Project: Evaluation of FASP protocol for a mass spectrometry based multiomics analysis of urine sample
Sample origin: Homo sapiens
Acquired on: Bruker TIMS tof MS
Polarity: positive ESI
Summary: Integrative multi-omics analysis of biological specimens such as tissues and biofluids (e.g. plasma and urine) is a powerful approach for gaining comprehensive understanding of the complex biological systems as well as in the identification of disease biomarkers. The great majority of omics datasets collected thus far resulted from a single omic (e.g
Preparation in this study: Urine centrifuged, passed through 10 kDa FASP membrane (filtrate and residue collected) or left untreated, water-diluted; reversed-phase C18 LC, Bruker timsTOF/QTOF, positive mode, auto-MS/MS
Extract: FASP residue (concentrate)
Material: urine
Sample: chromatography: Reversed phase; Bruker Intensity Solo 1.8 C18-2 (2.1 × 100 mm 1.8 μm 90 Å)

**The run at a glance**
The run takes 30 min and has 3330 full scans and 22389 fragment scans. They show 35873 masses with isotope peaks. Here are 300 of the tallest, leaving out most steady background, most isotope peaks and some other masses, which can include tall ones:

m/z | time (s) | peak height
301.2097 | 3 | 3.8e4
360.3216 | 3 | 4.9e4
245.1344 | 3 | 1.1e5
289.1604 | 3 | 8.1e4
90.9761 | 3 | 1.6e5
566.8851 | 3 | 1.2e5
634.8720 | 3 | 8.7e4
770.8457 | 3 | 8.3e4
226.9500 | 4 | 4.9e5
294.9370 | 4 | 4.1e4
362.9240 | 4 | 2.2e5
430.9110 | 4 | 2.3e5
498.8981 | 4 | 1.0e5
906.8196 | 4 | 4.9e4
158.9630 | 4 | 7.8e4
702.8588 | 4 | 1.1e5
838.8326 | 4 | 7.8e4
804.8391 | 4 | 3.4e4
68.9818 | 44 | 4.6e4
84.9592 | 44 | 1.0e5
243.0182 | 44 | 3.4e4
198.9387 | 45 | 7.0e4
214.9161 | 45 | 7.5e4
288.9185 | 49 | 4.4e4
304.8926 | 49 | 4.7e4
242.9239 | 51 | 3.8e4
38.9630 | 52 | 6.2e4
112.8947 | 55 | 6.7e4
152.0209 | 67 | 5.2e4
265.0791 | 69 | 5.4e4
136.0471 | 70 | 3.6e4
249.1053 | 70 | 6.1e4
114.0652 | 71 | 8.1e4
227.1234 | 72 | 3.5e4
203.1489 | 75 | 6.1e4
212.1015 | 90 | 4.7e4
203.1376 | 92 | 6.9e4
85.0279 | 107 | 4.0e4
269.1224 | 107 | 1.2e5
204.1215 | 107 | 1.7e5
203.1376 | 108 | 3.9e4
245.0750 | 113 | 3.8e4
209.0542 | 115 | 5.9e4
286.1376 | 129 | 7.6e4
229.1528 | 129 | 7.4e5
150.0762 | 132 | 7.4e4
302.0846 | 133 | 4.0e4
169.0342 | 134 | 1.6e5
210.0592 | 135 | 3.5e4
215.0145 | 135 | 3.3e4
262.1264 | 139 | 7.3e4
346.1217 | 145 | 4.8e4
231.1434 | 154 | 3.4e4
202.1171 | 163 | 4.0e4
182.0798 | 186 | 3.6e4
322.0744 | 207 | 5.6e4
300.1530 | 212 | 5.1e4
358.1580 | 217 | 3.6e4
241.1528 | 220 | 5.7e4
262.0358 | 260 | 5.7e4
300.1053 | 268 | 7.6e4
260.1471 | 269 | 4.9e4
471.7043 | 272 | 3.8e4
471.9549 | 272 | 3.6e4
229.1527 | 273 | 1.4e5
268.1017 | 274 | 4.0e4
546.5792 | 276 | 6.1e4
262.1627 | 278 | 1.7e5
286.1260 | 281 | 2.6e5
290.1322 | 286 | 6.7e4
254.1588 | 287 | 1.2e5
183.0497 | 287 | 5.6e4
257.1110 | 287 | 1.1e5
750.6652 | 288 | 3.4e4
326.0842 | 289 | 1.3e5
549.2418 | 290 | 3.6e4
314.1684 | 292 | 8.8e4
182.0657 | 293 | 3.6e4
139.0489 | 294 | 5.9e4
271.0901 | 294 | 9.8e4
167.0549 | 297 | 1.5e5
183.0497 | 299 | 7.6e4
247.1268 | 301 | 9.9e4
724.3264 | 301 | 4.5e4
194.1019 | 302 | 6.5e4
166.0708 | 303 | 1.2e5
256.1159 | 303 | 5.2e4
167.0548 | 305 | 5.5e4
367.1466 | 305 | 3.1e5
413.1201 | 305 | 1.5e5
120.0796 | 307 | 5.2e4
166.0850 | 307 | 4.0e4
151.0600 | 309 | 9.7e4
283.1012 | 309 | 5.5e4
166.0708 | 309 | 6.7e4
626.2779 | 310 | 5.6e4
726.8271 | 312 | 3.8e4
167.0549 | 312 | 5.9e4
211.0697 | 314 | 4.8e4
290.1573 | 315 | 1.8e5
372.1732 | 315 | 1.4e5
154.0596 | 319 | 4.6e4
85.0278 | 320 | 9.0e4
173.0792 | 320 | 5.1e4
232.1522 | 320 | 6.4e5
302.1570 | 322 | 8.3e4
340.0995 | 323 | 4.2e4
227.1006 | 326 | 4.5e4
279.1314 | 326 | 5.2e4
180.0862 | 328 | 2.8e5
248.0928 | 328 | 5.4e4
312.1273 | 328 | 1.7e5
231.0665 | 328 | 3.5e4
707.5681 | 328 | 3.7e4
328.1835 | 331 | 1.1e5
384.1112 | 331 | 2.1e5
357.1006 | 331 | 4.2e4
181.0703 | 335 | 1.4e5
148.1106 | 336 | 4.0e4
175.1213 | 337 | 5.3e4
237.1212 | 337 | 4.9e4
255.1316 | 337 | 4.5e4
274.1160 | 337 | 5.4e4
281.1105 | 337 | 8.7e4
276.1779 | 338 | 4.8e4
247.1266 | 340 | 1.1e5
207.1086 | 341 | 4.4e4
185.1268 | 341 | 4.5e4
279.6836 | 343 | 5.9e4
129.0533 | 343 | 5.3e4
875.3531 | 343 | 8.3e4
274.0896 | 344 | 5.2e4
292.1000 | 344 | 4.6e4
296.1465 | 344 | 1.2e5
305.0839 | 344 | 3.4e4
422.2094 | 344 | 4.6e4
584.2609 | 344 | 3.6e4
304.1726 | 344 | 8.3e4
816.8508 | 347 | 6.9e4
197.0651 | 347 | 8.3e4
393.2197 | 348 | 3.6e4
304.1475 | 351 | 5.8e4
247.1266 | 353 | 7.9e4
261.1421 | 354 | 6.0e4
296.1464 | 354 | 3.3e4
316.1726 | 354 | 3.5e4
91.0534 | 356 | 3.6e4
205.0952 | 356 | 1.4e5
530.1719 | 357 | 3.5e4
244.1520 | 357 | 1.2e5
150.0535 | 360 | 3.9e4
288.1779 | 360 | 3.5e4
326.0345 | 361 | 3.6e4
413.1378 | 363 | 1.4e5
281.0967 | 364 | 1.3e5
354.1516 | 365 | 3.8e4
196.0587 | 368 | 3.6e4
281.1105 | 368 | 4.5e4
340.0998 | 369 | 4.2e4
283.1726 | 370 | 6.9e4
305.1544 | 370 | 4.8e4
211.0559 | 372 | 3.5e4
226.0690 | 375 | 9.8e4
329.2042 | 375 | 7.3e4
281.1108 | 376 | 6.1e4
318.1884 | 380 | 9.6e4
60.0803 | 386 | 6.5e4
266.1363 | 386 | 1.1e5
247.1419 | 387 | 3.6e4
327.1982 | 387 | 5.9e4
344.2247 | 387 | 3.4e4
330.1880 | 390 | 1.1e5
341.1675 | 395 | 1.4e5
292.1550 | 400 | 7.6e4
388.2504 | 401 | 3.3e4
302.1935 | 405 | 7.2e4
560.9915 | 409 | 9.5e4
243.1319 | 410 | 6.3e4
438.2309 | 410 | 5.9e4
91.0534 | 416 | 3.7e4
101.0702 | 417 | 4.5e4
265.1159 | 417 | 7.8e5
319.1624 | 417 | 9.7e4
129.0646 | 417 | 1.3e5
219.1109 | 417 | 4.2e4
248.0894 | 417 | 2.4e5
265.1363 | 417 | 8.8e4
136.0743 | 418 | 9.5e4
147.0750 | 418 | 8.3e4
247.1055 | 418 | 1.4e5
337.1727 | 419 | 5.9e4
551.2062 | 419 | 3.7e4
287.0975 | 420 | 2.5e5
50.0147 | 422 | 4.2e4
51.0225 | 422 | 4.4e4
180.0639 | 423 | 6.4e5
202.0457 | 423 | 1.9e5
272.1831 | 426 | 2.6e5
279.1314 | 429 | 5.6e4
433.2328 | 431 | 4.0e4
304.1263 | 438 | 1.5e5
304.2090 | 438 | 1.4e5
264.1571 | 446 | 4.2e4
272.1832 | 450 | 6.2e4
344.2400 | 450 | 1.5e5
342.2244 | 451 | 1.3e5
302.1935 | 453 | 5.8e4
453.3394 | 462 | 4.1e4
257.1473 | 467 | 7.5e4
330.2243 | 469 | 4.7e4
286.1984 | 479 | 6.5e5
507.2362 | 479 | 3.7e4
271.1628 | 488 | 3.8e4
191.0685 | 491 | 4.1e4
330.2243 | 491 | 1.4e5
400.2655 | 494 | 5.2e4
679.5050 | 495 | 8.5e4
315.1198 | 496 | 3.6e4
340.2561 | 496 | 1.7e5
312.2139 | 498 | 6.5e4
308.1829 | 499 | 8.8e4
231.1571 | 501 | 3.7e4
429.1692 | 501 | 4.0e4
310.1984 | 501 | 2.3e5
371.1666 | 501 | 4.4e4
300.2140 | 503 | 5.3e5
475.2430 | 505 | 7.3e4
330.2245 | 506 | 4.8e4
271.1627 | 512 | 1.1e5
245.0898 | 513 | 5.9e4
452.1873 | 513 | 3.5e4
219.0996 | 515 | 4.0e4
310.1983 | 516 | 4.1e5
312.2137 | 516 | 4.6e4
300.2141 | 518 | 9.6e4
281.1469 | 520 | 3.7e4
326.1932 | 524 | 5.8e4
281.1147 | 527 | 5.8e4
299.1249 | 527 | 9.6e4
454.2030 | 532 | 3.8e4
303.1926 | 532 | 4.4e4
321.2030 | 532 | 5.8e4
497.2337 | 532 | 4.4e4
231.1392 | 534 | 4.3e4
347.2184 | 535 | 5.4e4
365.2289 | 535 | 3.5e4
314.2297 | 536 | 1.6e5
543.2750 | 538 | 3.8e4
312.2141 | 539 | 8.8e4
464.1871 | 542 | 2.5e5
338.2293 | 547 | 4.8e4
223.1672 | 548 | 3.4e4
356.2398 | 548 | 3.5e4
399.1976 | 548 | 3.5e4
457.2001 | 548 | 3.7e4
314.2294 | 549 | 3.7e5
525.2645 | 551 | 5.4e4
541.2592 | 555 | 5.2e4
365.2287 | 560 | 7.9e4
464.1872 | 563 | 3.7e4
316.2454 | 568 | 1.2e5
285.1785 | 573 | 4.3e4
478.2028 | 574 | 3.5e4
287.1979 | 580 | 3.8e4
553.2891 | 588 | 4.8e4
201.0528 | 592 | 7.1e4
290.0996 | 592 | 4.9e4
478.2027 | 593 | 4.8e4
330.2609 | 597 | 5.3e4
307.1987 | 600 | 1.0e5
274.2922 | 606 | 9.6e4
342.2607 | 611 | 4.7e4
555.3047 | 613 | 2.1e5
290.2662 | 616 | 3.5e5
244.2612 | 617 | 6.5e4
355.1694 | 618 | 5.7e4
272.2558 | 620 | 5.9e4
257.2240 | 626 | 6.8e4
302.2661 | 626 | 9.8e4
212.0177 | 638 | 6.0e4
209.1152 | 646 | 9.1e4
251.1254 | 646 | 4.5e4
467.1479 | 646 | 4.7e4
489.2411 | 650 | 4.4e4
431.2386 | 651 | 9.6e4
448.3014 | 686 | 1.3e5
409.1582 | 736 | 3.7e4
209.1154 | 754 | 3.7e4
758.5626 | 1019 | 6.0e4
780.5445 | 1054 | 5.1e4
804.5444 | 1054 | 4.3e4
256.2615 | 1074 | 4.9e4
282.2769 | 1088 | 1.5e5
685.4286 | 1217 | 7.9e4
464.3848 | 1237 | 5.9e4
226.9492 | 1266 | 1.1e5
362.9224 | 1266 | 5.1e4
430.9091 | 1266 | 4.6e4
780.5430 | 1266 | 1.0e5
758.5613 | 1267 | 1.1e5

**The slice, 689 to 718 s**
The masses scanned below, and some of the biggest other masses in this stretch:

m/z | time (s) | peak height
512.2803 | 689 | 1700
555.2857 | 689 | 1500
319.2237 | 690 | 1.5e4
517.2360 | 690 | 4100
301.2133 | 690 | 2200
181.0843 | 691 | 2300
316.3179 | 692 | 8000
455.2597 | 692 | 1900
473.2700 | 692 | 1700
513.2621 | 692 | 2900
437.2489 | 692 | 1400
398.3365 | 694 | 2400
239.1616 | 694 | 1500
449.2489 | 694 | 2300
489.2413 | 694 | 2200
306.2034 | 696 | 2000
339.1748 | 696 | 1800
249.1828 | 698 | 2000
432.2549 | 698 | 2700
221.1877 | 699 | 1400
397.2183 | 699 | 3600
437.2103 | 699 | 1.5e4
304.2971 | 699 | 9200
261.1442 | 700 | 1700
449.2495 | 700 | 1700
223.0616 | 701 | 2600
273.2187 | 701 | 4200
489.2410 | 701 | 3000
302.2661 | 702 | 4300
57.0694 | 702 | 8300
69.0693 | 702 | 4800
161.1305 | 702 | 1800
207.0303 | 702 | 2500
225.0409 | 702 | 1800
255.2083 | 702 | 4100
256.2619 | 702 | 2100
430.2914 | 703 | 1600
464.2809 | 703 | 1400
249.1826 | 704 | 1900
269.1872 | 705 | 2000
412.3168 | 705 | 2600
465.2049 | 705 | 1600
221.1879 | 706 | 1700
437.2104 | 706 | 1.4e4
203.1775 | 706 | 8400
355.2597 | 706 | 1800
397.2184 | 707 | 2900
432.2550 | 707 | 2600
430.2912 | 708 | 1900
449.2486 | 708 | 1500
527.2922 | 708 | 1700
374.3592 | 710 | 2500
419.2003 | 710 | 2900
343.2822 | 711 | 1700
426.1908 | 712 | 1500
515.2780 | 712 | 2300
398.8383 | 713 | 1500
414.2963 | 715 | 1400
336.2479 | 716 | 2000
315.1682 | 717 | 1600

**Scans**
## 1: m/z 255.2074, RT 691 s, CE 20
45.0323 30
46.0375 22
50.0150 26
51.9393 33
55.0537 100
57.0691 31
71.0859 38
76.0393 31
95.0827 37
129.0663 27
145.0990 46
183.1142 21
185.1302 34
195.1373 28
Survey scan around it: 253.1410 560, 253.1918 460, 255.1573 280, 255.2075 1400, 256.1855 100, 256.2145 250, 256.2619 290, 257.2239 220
By mass alone: 76.0393 C2H6NO2+, 57.0691 C4H9+, 55.0537 C4H7+. Formula: undetermined. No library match.

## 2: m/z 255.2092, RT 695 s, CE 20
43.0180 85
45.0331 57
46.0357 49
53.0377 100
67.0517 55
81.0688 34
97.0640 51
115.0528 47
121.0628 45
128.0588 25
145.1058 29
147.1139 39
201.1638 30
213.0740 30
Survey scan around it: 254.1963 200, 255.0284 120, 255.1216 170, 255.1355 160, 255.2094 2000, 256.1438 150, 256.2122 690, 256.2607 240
By mass alone: 81.0688 C6H9+, 53.0377 C4H5+, 45.0331 C2H5O+, 43.0180 C2H3O+. Formula: undetermined. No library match.

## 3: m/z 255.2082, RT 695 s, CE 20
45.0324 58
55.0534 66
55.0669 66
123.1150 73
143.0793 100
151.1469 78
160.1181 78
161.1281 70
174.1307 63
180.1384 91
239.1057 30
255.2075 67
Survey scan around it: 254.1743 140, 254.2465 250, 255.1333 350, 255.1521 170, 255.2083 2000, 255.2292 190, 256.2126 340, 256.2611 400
Tentative composition C19H27+. May be an in-source fragment. Much of the strong signal is not assigned to this ion.

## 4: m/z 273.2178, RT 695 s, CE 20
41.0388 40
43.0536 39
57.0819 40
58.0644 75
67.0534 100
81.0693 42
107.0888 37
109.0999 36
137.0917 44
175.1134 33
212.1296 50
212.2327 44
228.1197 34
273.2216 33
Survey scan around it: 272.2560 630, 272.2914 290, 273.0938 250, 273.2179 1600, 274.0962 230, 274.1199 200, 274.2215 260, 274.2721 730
The ion is C19H29O+. This scan alone may not settle the call.

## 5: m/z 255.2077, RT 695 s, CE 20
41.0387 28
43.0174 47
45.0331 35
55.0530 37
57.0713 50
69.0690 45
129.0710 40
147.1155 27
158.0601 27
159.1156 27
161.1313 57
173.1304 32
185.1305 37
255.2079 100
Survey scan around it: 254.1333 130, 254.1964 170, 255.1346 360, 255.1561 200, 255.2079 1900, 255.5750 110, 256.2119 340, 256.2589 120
Tentative composition C19H27+. This ion alone may not settle the call.
Peak assignments: 41.0387 C3H5+ | 55.0530 C4H7+ | 69.0690 C5H9+ | 147.1155 C11H15+ | 159.1156 C12H15+ (loss of C7H12) | 161.1313 C12H17+ (loss of C7H10) | 173.1304 C13H17+ (loss of C6H10) | 185.1305 C14H17+ (loss of C5H10) | 255.2079 C19H27+ (precursor)

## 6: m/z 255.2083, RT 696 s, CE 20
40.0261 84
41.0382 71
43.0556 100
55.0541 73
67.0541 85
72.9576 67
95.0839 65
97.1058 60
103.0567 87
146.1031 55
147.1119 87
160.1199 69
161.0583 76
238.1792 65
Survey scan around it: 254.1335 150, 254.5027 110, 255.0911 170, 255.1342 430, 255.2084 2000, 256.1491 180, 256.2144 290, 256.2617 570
The ion is C19H27+. This ion alone may not settle the call. Much of the strong signal is not assigned to this ion.

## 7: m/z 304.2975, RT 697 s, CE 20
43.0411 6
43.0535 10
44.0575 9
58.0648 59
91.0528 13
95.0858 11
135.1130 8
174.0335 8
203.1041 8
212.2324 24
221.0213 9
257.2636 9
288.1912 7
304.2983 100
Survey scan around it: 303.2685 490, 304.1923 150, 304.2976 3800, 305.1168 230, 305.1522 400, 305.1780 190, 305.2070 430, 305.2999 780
Likely Benzododecinium, CCCCCCCCCCCC[N+](C)(C)Cc1ccccc1 or a close isomer (C21H38N, [M]+). Likely class: Benzene and substituted derivatives.
Peak assignments: 43.0535 C3H7+ | 58.0648 C3H8N+ | 91.0528 C7H7+ | 95.0858 C7H11+ | 304.2983 C21H38N+ (precursor)

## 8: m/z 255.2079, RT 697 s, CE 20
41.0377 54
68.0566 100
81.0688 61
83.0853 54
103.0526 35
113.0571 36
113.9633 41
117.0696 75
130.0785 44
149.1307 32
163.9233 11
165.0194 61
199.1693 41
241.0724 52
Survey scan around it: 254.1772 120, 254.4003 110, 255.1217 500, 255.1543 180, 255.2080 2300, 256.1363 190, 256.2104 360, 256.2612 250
Tentative composition C19H27+. May be an in-source fragment.

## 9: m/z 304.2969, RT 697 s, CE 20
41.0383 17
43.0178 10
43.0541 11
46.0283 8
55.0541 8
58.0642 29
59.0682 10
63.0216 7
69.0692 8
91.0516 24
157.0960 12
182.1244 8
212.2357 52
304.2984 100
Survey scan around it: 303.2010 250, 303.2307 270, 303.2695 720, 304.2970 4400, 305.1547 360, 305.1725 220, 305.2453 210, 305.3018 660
[M]+ of C21H38N; a weak lead is Benzododecinium, CCCCCCCCCCCC[N+](C)(C)Cc1ccccc1 or something close to it. Likely class: Benzene and substituted derivatives.
Peak assignments: 41.0383 C3H5+ | 43.0541 C3H7+ | 55.0541 C4H7+ | 58.0642 C3H8N+ | 63.0216 C5H3+ | 69.0692 C5H9+ | 212.2357 C14H30N+ (loss of C7H8) | 304.2984 C21H38N+ (precursor)

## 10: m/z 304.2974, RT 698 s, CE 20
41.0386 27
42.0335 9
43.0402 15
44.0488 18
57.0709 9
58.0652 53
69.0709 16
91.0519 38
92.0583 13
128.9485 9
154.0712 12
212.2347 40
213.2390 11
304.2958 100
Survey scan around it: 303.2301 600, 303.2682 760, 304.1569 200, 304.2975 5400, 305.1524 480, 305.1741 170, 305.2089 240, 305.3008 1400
The ion is C21H38N+.

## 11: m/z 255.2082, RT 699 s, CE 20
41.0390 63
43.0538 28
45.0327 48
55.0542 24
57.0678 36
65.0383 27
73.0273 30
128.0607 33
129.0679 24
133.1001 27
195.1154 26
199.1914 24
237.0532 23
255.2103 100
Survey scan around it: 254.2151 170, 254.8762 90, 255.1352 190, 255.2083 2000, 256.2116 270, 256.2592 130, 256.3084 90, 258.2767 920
The ion is C19H27+. This ion alone may not settle the call.

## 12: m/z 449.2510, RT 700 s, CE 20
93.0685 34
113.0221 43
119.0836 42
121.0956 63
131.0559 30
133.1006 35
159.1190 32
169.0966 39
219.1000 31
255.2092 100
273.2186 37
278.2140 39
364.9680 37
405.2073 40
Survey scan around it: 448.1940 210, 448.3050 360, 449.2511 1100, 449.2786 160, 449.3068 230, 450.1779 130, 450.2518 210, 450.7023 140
Tentative composition C25H37O7+. This scan alone may not settle the call. Much of the strong signal is not assigned to this ion.

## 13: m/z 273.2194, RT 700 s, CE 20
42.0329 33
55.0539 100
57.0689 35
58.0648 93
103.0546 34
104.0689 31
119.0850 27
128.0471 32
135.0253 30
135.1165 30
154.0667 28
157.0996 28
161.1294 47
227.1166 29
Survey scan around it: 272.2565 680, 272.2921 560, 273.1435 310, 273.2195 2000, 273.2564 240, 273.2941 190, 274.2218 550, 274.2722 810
Tentative composition C19H29O+. Much of the strong signal is not assigned to this ion.

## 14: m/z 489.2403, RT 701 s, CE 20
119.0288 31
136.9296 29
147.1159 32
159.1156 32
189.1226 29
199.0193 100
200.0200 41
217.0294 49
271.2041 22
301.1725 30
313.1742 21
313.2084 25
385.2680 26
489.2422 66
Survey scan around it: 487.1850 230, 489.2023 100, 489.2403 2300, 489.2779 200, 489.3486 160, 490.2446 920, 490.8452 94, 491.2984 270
[M+Na]+ of C25H38O8; a weak lead is Androsterone glucuronide, CC12CCC3C(CCC4CC(OC5OC(C(=O)O)C(O)C(O)C5O)CCC43C)C1CCC2=O or something close to it. Likely class: Steroids and steroid derivatives.
Peak assignments: 147.1159 C11H15+ | 159.1156 C12H15+ | 199.0193 C6H8NaO6+ | 217.0294 C6H10NaO7+ | 271.2041 C19H27O+ | 313.1742 C18H26NaO3+ | 489.2422 C25H38NaO8+ (precursor)

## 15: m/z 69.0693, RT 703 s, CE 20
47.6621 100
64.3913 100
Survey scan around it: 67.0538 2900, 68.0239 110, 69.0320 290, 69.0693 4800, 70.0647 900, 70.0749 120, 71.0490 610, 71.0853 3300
Tentative composition C5H9+. May be an in-source fragment. Much of the strong signal is not assigned to this ion.

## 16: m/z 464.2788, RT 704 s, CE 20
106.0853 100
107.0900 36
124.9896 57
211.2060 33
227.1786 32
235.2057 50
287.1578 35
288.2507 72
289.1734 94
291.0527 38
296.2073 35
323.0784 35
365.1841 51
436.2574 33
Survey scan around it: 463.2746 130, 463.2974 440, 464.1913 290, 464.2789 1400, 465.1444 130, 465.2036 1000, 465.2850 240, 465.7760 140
By mass alone: 106.0853 C4H12NO2+. Formula: undetermined. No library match.

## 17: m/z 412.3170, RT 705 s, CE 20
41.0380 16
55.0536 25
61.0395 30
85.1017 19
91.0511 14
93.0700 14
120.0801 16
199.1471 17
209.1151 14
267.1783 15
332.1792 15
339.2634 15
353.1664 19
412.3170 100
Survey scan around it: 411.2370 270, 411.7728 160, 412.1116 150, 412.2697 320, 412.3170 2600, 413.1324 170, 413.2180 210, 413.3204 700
Tentative composition C27H42NO2+.

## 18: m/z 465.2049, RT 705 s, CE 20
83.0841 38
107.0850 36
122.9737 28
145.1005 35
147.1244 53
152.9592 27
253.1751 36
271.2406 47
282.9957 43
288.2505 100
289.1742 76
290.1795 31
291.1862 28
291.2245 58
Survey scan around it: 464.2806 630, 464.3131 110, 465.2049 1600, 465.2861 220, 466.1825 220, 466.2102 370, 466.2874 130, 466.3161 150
Neutral losses: C6H8O6 to 289.1742. By mass alone: 145.1005 C11H13+, 107.0850 C8H11+. Formula: undetermined. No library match.

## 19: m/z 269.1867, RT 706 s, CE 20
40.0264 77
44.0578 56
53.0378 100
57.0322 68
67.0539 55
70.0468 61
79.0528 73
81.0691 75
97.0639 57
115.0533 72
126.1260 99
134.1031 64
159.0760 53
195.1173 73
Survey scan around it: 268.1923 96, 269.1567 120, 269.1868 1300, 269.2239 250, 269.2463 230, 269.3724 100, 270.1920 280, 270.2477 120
By mass alone: 97.0639 C6H9O+, 81.0691 C6H9+, 67.0539 C5H7+, 53.0378 C4H5+. Formula: undetermined. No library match.

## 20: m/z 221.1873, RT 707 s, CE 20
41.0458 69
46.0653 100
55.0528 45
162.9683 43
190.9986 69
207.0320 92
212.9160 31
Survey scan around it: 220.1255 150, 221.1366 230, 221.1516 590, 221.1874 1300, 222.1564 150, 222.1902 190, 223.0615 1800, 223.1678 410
Tentative composition C15H25O+. This scan alone may not settle the call. Much of the strong signal is not assigned to this ion.

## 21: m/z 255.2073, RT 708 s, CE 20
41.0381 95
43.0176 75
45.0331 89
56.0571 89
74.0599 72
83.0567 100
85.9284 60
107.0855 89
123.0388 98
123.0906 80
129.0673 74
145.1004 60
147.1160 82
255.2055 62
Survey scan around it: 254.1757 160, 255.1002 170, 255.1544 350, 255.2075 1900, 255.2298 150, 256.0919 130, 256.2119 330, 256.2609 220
By mass alone: 147.1160 C11H15+, 123.0906 C7H11N2+, 74.0599 C3H8NO+, 45.0331 C2H5O+, 43.0176 C2H3O+, 41.0381 C3H5+. Formula: undetermined. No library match.

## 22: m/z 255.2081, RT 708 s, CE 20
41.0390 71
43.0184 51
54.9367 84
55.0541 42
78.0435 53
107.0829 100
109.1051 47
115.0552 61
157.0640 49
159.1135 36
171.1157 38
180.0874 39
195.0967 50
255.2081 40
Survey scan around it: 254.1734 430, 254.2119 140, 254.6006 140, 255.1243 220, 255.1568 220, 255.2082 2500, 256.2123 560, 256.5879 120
The ion is C19H27+. This ion alone may not settle the call. Much of the strong signal is not assigned to this ion.

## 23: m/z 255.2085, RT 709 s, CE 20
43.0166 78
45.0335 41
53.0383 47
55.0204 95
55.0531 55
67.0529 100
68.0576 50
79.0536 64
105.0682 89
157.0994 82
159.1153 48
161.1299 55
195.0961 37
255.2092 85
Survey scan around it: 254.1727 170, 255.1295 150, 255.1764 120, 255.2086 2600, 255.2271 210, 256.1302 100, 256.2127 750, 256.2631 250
The ion is C19H27+. This ion alone may not settle the call.

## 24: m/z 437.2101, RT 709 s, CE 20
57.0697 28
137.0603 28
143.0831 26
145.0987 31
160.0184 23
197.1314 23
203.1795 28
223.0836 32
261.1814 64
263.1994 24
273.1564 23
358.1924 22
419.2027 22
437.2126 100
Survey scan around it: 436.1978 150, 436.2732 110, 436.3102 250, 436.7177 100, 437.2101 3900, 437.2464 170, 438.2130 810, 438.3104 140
Tentative composition C21H34NaO8+.

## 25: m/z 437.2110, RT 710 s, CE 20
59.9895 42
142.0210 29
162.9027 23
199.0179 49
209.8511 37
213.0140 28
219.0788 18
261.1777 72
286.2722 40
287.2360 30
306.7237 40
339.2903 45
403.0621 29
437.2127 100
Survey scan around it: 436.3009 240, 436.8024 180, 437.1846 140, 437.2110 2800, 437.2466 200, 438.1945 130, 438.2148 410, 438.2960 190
Tentative composition C21H34NaO8+. This ion alone may not settle the call. Much of the strong signal is not assigned to this ion.

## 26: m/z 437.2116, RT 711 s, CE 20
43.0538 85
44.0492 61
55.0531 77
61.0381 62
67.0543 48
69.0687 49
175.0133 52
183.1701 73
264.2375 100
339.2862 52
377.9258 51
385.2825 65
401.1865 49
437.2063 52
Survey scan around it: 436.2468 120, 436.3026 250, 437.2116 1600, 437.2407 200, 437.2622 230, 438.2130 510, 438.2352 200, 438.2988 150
By mass alone: 44.0492 C2H6N+, 43.0538 C3H7+. Formula: undetermined. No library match.

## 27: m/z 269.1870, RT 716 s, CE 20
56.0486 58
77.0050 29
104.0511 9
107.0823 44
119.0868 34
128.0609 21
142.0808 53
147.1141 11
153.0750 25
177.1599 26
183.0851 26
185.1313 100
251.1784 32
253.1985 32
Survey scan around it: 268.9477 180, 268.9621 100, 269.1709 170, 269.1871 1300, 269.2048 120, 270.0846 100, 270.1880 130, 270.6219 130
By mass alone: 56.0486 C3H6N+. Formula: undetermined. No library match.

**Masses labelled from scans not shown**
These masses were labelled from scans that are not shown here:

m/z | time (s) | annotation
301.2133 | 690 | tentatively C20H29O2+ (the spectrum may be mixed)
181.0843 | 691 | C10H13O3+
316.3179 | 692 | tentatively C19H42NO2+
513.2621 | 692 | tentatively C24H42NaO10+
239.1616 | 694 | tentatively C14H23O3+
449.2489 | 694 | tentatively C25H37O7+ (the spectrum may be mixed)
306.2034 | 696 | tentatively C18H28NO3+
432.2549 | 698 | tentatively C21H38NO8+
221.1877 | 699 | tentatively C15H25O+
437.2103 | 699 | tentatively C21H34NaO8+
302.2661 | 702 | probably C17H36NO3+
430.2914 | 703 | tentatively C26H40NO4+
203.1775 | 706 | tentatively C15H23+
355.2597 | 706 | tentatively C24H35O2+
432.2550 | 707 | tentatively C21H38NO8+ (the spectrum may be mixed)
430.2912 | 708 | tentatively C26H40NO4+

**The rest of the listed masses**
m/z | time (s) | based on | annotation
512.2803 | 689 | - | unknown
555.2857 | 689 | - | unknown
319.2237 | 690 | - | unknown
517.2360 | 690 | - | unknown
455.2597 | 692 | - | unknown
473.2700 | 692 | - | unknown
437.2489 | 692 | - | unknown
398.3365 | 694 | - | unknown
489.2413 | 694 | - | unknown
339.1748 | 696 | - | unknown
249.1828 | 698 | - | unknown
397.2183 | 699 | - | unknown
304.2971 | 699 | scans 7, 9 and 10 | likely Benzododecinium or an isomer, C21H38N [M]+, usually a lab contaminant
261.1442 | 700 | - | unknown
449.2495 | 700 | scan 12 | tentatively C25H37O7+ (the spectrum may be mixed)
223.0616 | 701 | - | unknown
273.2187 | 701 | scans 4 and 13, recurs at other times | probably C19H29O+ (perhaps background, or a peak's tail)
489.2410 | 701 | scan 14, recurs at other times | tentatively Androsterone glucuronide or an isomer, C25H38O8 [M+Na]+ (perhaps background, or a peak's tail)
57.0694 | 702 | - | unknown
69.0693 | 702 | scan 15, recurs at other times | tentatively C5H9+ (the spectrum may be mixed) (perhaps background, or a peak's tail)
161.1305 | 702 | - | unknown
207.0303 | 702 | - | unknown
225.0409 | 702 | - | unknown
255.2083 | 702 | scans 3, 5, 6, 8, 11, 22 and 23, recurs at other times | tentatively C19H27+ (the spectrum may be mixed) (perhaps background, or a peak's tail)
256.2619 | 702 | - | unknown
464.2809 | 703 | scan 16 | unknown
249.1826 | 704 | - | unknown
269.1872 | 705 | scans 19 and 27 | unknown
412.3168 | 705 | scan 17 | tentatively C27H42NO2+
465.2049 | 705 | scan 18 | unknown
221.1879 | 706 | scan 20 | tentatively C15H25O+ (the spectrum may be mixed)
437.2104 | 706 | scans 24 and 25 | tentatively C21H34NaO8+
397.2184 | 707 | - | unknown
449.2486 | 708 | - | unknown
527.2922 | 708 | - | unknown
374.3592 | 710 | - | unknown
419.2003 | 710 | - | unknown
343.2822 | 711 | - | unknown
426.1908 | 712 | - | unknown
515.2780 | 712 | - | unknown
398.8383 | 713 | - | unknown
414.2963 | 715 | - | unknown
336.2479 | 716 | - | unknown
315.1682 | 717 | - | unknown